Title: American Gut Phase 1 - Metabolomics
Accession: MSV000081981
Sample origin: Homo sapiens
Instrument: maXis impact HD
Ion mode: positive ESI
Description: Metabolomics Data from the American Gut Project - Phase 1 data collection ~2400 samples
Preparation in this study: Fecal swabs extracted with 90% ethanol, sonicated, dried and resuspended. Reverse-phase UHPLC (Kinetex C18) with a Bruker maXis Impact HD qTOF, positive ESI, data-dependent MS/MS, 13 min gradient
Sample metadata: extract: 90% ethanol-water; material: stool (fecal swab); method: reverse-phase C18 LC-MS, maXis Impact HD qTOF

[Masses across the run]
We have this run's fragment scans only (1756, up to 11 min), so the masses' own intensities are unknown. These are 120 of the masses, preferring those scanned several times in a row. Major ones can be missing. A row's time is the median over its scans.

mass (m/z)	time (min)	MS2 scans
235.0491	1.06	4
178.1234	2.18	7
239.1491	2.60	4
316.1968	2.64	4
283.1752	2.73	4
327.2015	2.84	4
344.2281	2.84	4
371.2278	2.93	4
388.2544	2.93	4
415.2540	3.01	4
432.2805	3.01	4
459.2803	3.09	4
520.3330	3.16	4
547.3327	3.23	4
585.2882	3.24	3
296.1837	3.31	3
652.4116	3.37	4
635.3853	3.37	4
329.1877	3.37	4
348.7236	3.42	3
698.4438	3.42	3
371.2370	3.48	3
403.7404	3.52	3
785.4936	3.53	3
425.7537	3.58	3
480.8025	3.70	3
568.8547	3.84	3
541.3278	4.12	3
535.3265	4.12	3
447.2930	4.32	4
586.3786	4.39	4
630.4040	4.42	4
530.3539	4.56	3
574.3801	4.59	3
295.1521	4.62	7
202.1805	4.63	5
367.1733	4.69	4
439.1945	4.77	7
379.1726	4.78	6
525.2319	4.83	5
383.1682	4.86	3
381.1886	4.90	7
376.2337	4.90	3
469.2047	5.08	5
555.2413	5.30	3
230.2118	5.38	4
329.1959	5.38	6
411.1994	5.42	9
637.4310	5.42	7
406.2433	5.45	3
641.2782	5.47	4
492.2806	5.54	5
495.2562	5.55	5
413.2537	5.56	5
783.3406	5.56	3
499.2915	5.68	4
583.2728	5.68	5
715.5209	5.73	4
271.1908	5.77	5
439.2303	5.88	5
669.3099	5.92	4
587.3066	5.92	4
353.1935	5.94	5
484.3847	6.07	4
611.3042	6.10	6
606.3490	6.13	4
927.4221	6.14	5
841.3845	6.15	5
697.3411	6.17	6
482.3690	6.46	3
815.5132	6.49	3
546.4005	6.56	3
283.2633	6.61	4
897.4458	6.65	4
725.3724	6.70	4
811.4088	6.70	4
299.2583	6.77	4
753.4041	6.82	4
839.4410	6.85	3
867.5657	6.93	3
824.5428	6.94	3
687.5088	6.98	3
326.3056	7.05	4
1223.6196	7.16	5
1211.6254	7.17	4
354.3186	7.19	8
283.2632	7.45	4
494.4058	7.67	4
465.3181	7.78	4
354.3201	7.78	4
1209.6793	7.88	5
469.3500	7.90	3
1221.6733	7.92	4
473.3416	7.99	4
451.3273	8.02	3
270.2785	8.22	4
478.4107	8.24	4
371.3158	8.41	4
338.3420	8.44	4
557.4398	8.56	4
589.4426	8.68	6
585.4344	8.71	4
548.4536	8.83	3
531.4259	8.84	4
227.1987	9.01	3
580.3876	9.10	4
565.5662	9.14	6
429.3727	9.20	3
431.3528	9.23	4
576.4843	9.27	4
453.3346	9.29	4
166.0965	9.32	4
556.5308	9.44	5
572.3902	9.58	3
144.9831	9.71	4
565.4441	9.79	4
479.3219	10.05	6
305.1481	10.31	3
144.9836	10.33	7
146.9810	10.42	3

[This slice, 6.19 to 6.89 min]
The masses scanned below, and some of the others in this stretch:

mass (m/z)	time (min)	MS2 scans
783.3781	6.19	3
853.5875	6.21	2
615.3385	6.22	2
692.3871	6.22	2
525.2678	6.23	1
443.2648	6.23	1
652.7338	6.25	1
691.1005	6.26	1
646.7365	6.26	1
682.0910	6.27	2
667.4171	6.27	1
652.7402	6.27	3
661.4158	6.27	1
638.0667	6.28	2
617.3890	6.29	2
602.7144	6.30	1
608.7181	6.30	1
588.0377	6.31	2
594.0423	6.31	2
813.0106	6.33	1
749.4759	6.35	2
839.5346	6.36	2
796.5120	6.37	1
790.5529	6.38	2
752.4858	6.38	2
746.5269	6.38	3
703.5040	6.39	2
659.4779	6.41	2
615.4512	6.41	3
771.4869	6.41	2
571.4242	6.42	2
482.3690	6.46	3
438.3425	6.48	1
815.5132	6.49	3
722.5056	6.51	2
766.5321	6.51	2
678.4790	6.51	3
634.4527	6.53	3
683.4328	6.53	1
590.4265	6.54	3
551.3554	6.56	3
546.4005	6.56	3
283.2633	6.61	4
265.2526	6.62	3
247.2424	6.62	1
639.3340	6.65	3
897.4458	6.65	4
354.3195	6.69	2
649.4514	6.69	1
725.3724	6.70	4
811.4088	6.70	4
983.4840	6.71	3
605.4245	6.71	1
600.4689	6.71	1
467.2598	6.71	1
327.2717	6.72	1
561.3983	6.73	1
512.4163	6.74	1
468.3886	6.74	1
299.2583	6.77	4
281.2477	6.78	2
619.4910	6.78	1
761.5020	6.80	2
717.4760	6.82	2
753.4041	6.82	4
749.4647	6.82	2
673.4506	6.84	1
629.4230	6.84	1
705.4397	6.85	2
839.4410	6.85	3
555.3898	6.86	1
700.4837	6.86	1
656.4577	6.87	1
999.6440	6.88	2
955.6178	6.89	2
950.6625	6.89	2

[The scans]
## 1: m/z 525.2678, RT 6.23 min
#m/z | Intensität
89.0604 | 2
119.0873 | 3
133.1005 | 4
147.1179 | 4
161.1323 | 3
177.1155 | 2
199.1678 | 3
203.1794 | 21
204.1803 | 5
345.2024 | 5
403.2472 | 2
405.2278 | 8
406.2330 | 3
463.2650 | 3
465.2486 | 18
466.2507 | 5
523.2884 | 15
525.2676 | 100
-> Precursor loses C6H12O6 to 345.2024. Small ions: 161.1323 C12H17+, 89.0604 C4H9O2+.

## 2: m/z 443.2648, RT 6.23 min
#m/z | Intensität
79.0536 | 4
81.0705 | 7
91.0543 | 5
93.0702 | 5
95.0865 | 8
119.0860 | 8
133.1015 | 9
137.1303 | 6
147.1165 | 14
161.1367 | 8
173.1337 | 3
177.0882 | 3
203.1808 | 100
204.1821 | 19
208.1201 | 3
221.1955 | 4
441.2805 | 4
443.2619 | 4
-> Small ions: 147.1165 C11H15+, 119.0860 C9H11+, 91.0543 C7H7+, 81.0705 C6H9+.

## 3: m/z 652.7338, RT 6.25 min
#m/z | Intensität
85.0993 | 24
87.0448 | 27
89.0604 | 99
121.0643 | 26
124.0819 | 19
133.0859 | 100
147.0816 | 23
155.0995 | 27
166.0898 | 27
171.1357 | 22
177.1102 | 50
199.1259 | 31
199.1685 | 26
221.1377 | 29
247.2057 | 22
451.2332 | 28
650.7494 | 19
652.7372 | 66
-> Small ions: 89.0604 C4H9O2+, 87.0448 C4H7O2+.

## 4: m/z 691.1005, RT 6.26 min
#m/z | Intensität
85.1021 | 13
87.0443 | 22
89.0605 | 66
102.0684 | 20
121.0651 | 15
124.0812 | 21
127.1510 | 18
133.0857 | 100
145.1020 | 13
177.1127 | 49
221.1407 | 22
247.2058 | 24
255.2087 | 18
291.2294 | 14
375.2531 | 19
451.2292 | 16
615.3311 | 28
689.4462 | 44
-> Small ions: 121.0651 C8H9O+, 87.0443 C4H7O2+.

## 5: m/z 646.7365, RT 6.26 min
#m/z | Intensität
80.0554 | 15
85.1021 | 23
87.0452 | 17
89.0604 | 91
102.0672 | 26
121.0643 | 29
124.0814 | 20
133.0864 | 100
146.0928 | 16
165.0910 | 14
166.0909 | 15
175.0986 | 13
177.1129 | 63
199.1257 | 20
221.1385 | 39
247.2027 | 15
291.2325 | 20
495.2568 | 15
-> Small ions: 89.0604 C4H9O2+.

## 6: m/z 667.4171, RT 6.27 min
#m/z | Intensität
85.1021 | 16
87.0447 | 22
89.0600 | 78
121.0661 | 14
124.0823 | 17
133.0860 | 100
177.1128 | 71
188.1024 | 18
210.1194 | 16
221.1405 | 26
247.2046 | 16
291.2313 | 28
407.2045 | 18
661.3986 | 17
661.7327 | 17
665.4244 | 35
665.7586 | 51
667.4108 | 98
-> Small ions: 89.0600 C4H9O2+, 87.0447 C4H7O2+.

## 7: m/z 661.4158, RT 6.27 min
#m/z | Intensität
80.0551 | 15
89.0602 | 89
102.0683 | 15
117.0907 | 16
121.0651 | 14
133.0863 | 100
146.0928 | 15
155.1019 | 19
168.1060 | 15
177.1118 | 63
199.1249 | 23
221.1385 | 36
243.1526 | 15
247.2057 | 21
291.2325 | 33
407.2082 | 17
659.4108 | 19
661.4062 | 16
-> Small ions: 121.0651 C8H9O+, 89.0602 C4H9O2+.

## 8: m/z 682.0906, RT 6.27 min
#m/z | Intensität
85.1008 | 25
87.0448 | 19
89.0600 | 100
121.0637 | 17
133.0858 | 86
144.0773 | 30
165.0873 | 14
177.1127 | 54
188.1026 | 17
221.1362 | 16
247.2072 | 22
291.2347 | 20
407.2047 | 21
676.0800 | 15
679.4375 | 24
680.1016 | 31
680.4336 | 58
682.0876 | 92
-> Small ions: 89.0600 C4H9O2+, 87.0448 C4H7O2+, 85.1008 C6H13+.

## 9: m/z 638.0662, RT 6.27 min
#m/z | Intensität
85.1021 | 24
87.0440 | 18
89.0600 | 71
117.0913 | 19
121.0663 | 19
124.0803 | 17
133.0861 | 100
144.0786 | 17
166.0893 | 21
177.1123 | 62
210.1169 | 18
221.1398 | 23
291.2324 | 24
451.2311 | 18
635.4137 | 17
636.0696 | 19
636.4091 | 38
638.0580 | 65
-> Small ions: 117.0913 C6H13O2+, 89.0600 C4H9O2+, 87.0440 C4H7O2+.

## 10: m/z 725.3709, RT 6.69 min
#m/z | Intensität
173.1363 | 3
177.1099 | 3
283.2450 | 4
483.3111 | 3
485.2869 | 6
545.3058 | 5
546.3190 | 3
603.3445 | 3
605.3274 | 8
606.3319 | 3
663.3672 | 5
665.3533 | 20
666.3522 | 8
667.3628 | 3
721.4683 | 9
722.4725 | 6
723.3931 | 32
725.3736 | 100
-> Ion formula probably C35H58NaO14+. A better scan would help confirm this.

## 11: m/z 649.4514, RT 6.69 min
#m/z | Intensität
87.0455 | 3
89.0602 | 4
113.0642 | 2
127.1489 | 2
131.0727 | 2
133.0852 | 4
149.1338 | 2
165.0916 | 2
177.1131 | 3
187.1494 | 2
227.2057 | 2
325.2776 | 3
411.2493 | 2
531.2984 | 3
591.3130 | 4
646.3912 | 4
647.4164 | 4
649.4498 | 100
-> Ion formula probably C32H66NaO11+. A better scan would help confirm this.

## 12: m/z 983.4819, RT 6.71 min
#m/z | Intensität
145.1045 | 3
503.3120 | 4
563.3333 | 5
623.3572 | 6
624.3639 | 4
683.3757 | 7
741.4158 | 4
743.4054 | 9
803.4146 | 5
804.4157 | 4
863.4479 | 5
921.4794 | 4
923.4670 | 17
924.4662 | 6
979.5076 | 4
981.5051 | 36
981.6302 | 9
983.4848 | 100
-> Ion formula C47H76NaO20+; adduct and structure open. A better scan would help confirm this.
Peaks: 563.3333 = C33H48NaO6+; 624.3639 = C35H53NaO8+•; 683.3757 = C37H56NaO10+; 741.4158 = C40H62NaO11+; 803.4146 = C41H64NaO14+ (C6H12O6 lost); 804.4157 = C39H64O17+•; 921.4794 = C46H74NaO17+ (CH2O3 lost); 923.4670 = C47H71O18+; 983.4848 = C47H76NaO20+ precursor

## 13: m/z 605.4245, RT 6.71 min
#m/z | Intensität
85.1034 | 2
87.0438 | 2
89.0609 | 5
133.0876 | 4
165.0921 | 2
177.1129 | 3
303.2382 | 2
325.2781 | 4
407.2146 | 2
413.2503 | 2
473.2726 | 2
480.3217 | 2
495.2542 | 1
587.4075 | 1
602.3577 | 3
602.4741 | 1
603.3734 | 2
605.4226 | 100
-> Ion formula probably C30H62NaO10+. A better scan would help confirm this.

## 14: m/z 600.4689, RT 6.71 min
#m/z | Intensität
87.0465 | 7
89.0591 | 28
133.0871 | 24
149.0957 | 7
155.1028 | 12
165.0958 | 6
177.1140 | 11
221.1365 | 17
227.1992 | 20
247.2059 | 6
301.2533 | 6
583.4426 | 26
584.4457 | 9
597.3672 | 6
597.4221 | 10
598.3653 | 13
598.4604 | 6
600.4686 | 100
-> Ion formula C30H66NO10+; adduct and structure open.

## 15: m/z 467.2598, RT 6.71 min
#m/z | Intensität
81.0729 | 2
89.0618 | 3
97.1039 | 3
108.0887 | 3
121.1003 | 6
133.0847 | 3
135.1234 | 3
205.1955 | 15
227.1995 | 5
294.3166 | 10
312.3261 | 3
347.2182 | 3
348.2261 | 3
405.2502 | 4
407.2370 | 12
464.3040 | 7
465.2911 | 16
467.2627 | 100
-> Ion formula probably C23H40NaO8+. A better scan would help confirm this.

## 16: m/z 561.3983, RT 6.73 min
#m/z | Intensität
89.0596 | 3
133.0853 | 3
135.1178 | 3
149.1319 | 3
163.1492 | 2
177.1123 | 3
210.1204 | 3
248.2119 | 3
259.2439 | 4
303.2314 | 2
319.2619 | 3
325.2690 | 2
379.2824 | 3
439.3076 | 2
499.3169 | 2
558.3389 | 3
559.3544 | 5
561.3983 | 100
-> Ion formula probably C28H58NaO9+. A better scan would help confirm this.

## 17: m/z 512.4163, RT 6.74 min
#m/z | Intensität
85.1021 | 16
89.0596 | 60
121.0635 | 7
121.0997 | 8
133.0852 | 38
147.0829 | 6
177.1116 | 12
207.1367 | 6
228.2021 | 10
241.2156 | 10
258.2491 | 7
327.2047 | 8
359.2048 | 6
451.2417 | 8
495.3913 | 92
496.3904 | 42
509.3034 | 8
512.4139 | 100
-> Tentatively Dodecylheptaglycol, CCCCCCCCCCCCOCCOCCOCCOCCOCCOCCOCCO or a related isomer (C26H54O8, [M+NH4]+). Class: Organooxygen compounds. A better scan would help confirm this.
Peaks: 89.0596 = C4H9O2+; 207.1367 = C13H19O2+; 241.2156 = C15H29O2+; 495.3913 = C26H55O8+ (NH3 lost); 512.4139 = C26H58NO8+ precursor

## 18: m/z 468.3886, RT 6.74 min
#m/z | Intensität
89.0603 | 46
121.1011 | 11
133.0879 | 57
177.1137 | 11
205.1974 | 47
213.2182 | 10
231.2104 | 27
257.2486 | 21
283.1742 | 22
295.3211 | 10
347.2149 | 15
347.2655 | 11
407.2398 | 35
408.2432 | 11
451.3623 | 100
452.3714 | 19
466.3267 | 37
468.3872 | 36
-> Ion formula probably C24H54NO7+. A better scan would help confirm this.
Peaks: 121.1011 = C9H13+; 231.2104 = C17H27+; 257.2486 = C16H33O2+; 283.1742 = C12H27O7+ (C12H27N lost); 451.3623 = C24H51O7+ (NH3 lost); 468.3872 = C24H54NO7+ precursor

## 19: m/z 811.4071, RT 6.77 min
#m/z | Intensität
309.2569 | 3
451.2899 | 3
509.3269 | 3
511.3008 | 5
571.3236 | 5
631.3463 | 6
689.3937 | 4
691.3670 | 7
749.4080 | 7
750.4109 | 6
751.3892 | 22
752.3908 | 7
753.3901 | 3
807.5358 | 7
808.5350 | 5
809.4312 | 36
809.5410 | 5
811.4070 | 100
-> Ion formula probably C41H63O16+. A better scan would help confirm this.

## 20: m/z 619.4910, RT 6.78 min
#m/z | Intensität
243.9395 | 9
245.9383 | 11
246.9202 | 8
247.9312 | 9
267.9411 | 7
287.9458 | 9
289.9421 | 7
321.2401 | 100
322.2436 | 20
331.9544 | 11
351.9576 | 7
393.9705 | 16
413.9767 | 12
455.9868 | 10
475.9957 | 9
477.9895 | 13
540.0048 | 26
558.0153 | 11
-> Ion formula C36H68NaO6+; adduct and structure open. Much of the strong signal is not assigned to this ion.

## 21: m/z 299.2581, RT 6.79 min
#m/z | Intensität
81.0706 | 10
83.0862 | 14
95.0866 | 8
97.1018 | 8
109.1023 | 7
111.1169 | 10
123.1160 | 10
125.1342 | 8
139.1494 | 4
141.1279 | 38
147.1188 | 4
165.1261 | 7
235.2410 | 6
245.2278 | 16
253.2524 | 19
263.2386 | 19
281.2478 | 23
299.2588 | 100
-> Ion C18H35O3+, likely [M+H]+ of C18H34O3; structure open.
Peaks: 81.0706 = C6H9+; 83.0862 = C6H11+; 97.1018 = C7H13+; 111.1169 = C8H15+ (C10H20O3 lost); 123.1160 = C9H15+ (C9H20O3 lost); 141.1279 = C9H17O+ (C9H18O2 lost); 235.2410 = C17H31+ (CH2O2 + H2O lost); 253.2524 = C17H33O+ (CH2O2 lost); 281.2478 = C18H33O2+ (H2O lost); 299.2588 = C18H35O3+ precursor
Chance of each structure for C18H34O3 [M+H]+: 0.26 10-Oxooctadecanoic acid, CCCCCCCCC(=O)CCCCCCCCC(=O)O; 0.05 FA 18:1+1O, CCCCCCCCC1OC1CCCCCCCC(=O)O; 0.69 other

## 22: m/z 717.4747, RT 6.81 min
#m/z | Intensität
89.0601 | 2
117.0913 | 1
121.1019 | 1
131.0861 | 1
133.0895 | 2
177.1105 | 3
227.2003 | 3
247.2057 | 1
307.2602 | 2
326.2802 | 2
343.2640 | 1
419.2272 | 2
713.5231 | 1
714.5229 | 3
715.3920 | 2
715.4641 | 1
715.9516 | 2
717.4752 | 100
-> Ion formula probably C38H69O12+. A better scan would help confirm this.

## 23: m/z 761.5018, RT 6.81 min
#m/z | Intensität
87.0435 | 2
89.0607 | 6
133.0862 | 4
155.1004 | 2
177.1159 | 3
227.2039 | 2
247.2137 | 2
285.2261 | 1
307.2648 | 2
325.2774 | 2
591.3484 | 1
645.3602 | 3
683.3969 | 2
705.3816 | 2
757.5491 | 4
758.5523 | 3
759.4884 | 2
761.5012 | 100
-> Ion formula probably C40H73O13+. A better scan would help confirm this.

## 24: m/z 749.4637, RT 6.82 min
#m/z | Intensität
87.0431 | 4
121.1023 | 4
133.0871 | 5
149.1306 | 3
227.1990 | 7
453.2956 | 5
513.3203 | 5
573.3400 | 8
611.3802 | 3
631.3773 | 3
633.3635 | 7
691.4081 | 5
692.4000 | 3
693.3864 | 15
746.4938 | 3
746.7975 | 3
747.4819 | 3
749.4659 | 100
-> Ion formula probably C36H70NaO14+. Another ion of the same compound would help confirm this.

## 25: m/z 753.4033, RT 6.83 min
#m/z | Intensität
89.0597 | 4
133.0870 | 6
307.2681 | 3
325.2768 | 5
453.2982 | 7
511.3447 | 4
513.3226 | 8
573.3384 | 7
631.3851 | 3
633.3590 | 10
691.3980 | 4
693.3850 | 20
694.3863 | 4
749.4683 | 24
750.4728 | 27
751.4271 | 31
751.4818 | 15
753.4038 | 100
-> Precursor loses C6H12O6 to 573.3384. Small ions: 89.0597 C4H9O2+.

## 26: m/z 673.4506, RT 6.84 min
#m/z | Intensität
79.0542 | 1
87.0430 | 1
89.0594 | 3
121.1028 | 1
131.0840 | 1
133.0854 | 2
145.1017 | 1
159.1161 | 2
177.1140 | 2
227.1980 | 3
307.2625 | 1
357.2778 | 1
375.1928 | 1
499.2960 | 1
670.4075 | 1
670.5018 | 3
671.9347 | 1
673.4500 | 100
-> Ion formula probably C36H65O11+. A better scan would help confirm this.

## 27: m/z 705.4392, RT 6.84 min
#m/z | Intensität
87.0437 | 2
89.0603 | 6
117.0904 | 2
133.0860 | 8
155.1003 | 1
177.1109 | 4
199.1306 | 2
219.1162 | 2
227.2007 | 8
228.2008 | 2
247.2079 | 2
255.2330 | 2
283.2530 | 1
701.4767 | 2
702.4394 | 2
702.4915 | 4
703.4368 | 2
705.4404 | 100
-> Ion C34H66NaO13+, likely [M+Na]+ of C34H66O13; structure open. A better scan would help confirm this.
Peaks: 87.0437 = C4H7O2+; 89.0603 = C4H9O2+; 117.0904 = C6H13O2+; 199.1306 = C9H20NaO3+; 219.1162 = C17H15+; 227.2007 = C14H27O2+; 255.2330 = C16H31O2+; 705.4404 = C34H66NaO13+ precursor
Chance of each structure for C34H66O13 [M+Na]+: 0.17 CCCCCCCCCCCCCC(=O)OCCOCCOCCOCCOCCOCCOCCOCCOCCOCC(=O)O (in silico); 0.83 other

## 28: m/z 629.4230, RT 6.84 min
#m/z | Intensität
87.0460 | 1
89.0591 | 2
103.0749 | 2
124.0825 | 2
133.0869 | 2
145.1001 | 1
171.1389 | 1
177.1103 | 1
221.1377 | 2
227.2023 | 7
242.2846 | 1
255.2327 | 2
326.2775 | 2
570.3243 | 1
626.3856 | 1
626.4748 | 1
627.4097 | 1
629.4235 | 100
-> Ion formula probably C34H61O10+. A better scan would help confirm this.

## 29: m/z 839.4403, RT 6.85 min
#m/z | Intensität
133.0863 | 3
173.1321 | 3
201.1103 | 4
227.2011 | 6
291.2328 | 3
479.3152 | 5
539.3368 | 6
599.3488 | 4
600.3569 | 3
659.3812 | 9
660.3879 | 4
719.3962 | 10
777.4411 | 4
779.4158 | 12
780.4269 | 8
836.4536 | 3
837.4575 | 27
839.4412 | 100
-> Ion formula probably C41H68NaO16+. A better scan would help confirm this.
Peaks: 173.1321 = C13H17+; 201.1103 = C8H18NaO4+; 227.2011 = C14H27O2+; 291.2328 = C19H31O2+; 479.3152 = C29H44NaO4+; 659.3812 = C30H59O15+ (C11H9NaO lost); 777.4411 = C40H66NaO13+ (CH2O3 lost); 779.4158 = C39H64NaO14+ (C2H4O2 lost); 839.4412 = C41H68NaO16+ precursor

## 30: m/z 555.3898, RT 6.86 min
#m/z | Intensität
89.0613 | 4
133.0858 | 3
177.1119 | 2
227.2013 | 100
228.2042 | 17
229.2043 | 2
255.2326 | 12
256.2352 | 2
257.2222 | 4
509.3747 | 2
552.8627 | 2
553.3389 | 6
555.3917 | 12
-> Ranked ion formulas (unconfirmed): C32H51N4O4+, score 0.23.

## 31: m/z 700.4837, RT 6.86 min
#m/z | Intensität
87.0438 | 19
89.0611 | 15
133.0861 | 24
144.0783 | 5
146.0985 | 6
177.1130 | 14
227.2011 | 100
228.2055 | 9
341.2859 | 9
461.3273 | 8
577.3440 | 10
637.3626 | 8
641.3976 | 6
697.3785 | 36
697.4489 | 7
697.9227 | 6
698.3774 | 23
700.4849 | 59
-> Appears at about the same time as scan 27, and the two masses fit one molecule, C34H66O13, as [M+Na]+ there and [M+NH4]+ here. Tentatively CCCCCCCCCCCC(=O)OCCOCCOCCOCCOCCOCCOCCOCCOCCOCCOC(C)=O or a related isomer (C34H66O13, [M+NH4]+). A better scan would help confirm this.
Peaks: 87.0438 = C4H7O2+; 227.2011 = C14H27O2+; 700.4849 = C34H70NO13+ precursor

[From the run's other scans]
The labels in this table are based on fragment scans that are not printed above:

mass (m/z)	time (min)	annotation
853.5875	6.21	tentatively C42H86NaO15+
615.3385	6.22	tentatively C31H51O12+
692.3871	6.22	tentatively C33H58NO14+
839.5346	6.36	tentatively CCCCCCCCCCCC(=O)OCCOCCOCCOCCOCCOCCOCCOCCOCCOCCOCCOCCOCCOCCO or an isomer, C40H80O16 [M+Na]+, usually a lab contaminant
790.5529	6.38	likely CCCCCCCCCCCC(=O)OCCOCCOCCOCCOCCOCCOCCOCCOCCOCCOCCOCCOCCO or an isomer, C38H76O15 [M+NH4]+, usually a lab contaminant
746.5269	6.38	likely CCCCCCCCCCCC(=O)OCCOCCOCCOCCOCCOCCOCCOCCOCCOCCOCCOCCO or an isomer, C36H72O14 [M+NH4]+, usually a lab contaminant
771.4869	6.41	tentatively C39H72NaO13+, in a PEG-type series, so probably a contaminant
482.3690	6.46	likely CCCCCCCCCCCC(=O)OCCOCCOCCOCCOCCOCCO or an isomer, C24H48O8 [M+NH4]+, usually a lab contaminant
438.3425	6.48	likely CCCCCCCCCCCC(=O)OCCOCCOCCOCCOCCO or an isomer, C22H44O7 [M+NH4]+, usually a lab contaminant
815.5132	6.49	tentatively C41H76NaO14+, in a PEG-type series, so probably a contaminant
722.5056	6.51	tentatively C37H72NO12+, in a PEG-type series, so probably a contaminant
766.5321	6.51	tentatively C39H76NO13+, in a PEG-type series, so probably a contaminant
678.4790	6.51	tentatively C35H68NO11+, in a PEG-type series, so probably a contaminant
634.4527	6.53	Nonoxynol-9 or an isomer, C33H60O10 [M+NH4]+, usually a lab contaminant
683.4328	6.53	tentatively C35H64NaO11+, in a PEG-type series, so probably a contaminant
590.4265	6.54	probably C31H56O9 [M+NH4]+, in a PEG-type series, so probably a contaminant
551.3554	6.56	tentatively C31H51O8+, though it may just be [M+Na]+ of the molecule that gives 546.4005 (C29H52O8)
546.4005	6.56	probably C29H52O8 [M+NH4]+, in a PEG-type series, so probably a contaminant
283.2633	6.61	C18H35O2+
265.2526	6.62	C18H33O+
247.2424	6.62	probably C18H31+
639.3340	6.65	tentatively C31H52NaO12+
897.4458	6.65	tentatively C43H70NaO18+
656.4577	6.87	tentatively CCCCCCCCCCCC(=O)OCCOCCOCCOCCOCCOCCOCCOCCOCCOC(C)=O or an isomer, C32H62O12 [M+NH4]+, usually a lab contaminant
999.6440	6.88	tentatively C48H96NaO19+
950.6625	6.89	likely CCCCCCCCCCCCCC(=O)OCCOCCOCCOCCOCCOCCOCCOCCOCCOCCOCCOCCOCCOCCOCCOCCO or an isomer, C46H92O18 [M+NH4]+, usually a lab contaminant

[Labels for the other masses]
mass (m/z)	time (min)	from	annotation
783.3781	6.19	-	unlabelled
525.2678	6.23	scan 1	unlabelled
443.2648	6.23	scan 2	unlabelled
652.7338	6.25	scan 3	unlabelled
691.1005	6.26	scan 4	unlabelled
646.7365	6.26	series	likely an ethoxylated polymer, in a series 44.026 Da apart in neutral mass
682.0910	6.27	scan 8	unlabelled
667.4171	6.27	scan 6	unlabelled
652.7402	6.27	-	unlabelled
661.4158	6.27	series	likely an ethoxylated polymer, in a series 44.026 Da apart in neutral mass
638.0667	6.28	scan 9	unlabelled
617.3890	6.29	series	likely an ethoxylated polymer, in a series 44.026 Da apart in neutral mass
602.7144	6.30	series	likely an ethoxylated polymer, in a series 44.026 Da apart in neutral mass
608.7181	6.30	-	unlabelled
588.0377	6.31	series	likely an ethoxylated polymer, in a series 44.026 Da apart in neutral mass
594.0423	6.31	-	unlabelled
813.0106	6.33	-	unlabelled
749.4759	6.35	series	likely an ethoxylated polymer, in a series 44.026 Da apart in neutral mass
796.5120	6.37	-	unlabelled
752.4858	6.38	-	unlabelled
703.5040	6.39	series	likely an ethoxylated polymer, in a series 44.026 Da apart in neutral mass
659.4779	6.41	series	likely an ethoxylated polymer, in a series 44.026 Da apart in neutral mass
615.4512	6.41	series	likely an ethoxylated polymer, in a series 44.026 Da apart in neutral mass
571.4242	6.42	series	likely an ethoxylated polymer, in a series 44.026 Da apart in neutral mass
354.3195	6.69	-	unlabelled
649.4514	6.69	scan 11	tentatively C32H66NaO11+
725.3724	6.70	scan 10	tentatively C35H58NaO14+
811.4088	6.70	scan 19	tentatively C41H63O16+
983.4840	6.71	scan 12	probably C47H76NaO20+
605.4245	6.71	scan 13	tentatively C30H62NaO10+
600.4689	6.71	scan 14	probably C30H66NO10+
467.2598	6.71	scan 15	tentatively C23H40NaO8+
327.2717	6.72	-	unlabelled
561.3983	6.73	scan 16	tentatively C28H58NaO9+
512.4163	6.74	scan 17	tentatively Dodecylheptaglycol or an isomer, C26H54O8 [M+NH4]+, usually a lab contaminant
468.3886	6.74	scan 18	tentatively C24H54NO7+
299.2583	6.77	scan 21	probably C18H34O3 [M+H]+
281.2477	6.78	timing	probably [M+H-H2O]+ of the molecule that gives 299.2583 (C18H34O3)
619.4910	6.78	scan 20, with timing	probably [2M+Na]+ of the molecule that gives 299.2583 (C18H34O3)
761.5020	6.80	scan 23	tentatively C40H73O13+
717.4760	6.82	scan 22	tentatively C38H69O12+
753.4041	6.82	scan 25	unlabelled
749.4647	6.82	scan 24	tentatively C36H70NaO14+
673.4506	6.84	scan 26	tentatively C36H65O11+
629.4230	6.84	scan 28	tentatively C34H61O10+
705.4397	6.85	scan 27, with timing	probably [M+Na]+ of the molecule that gives 700.4837 (C34H66O13), usually a lab contaminant
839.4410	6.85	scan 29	tentatively C41H68NaO16+
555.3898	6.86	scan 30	unlabelled
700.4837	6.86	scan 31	tentatively CCCCCCCCCCCC(=O)OCCOCCOCCOCCOCCOCCOCCOCCOCCOCCOC(C)=O or an isomer, C34H66O13 [M+NH4]+, usually a lab contaminant
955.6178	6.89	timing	probably [M+Na]+ of the molecule that gives 950.6625 (C46H92O18), usually a lab contaminant

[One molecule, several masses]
- At 6.77 min, 3 masses probably come from one molecule, C18H34O3: 299.2583 [M+H]+, 281.2477 [M+H-H2O]+ and 619.4910 [2M+Na]+.
- At 6.86 min, 2 masses probably come from one molecule, tentatively CCCCCCCCCCCC(=O)OCCOCCOCCOCCOCCOCCOCCOCCOCCOCCOC(C)=O or an isomer (C34H66O13), usually a lab contaminant: 700.4837 [M+NH4]+ and 705.4397 [M+Na]+.
- At 6.89 min, 2 masses probably come from one molecule, likely CCCCCCCCCCCCCC(=O)OCCOCCOCCOCCOCCOCCOCCOCCOCCOCCOCCOCCOCCOCCOCCOCCO or an isomer (C46H92O18), usually a lab contaminant: 950.6625 [M+NH4]+ and 955.6178 [M+Na]+.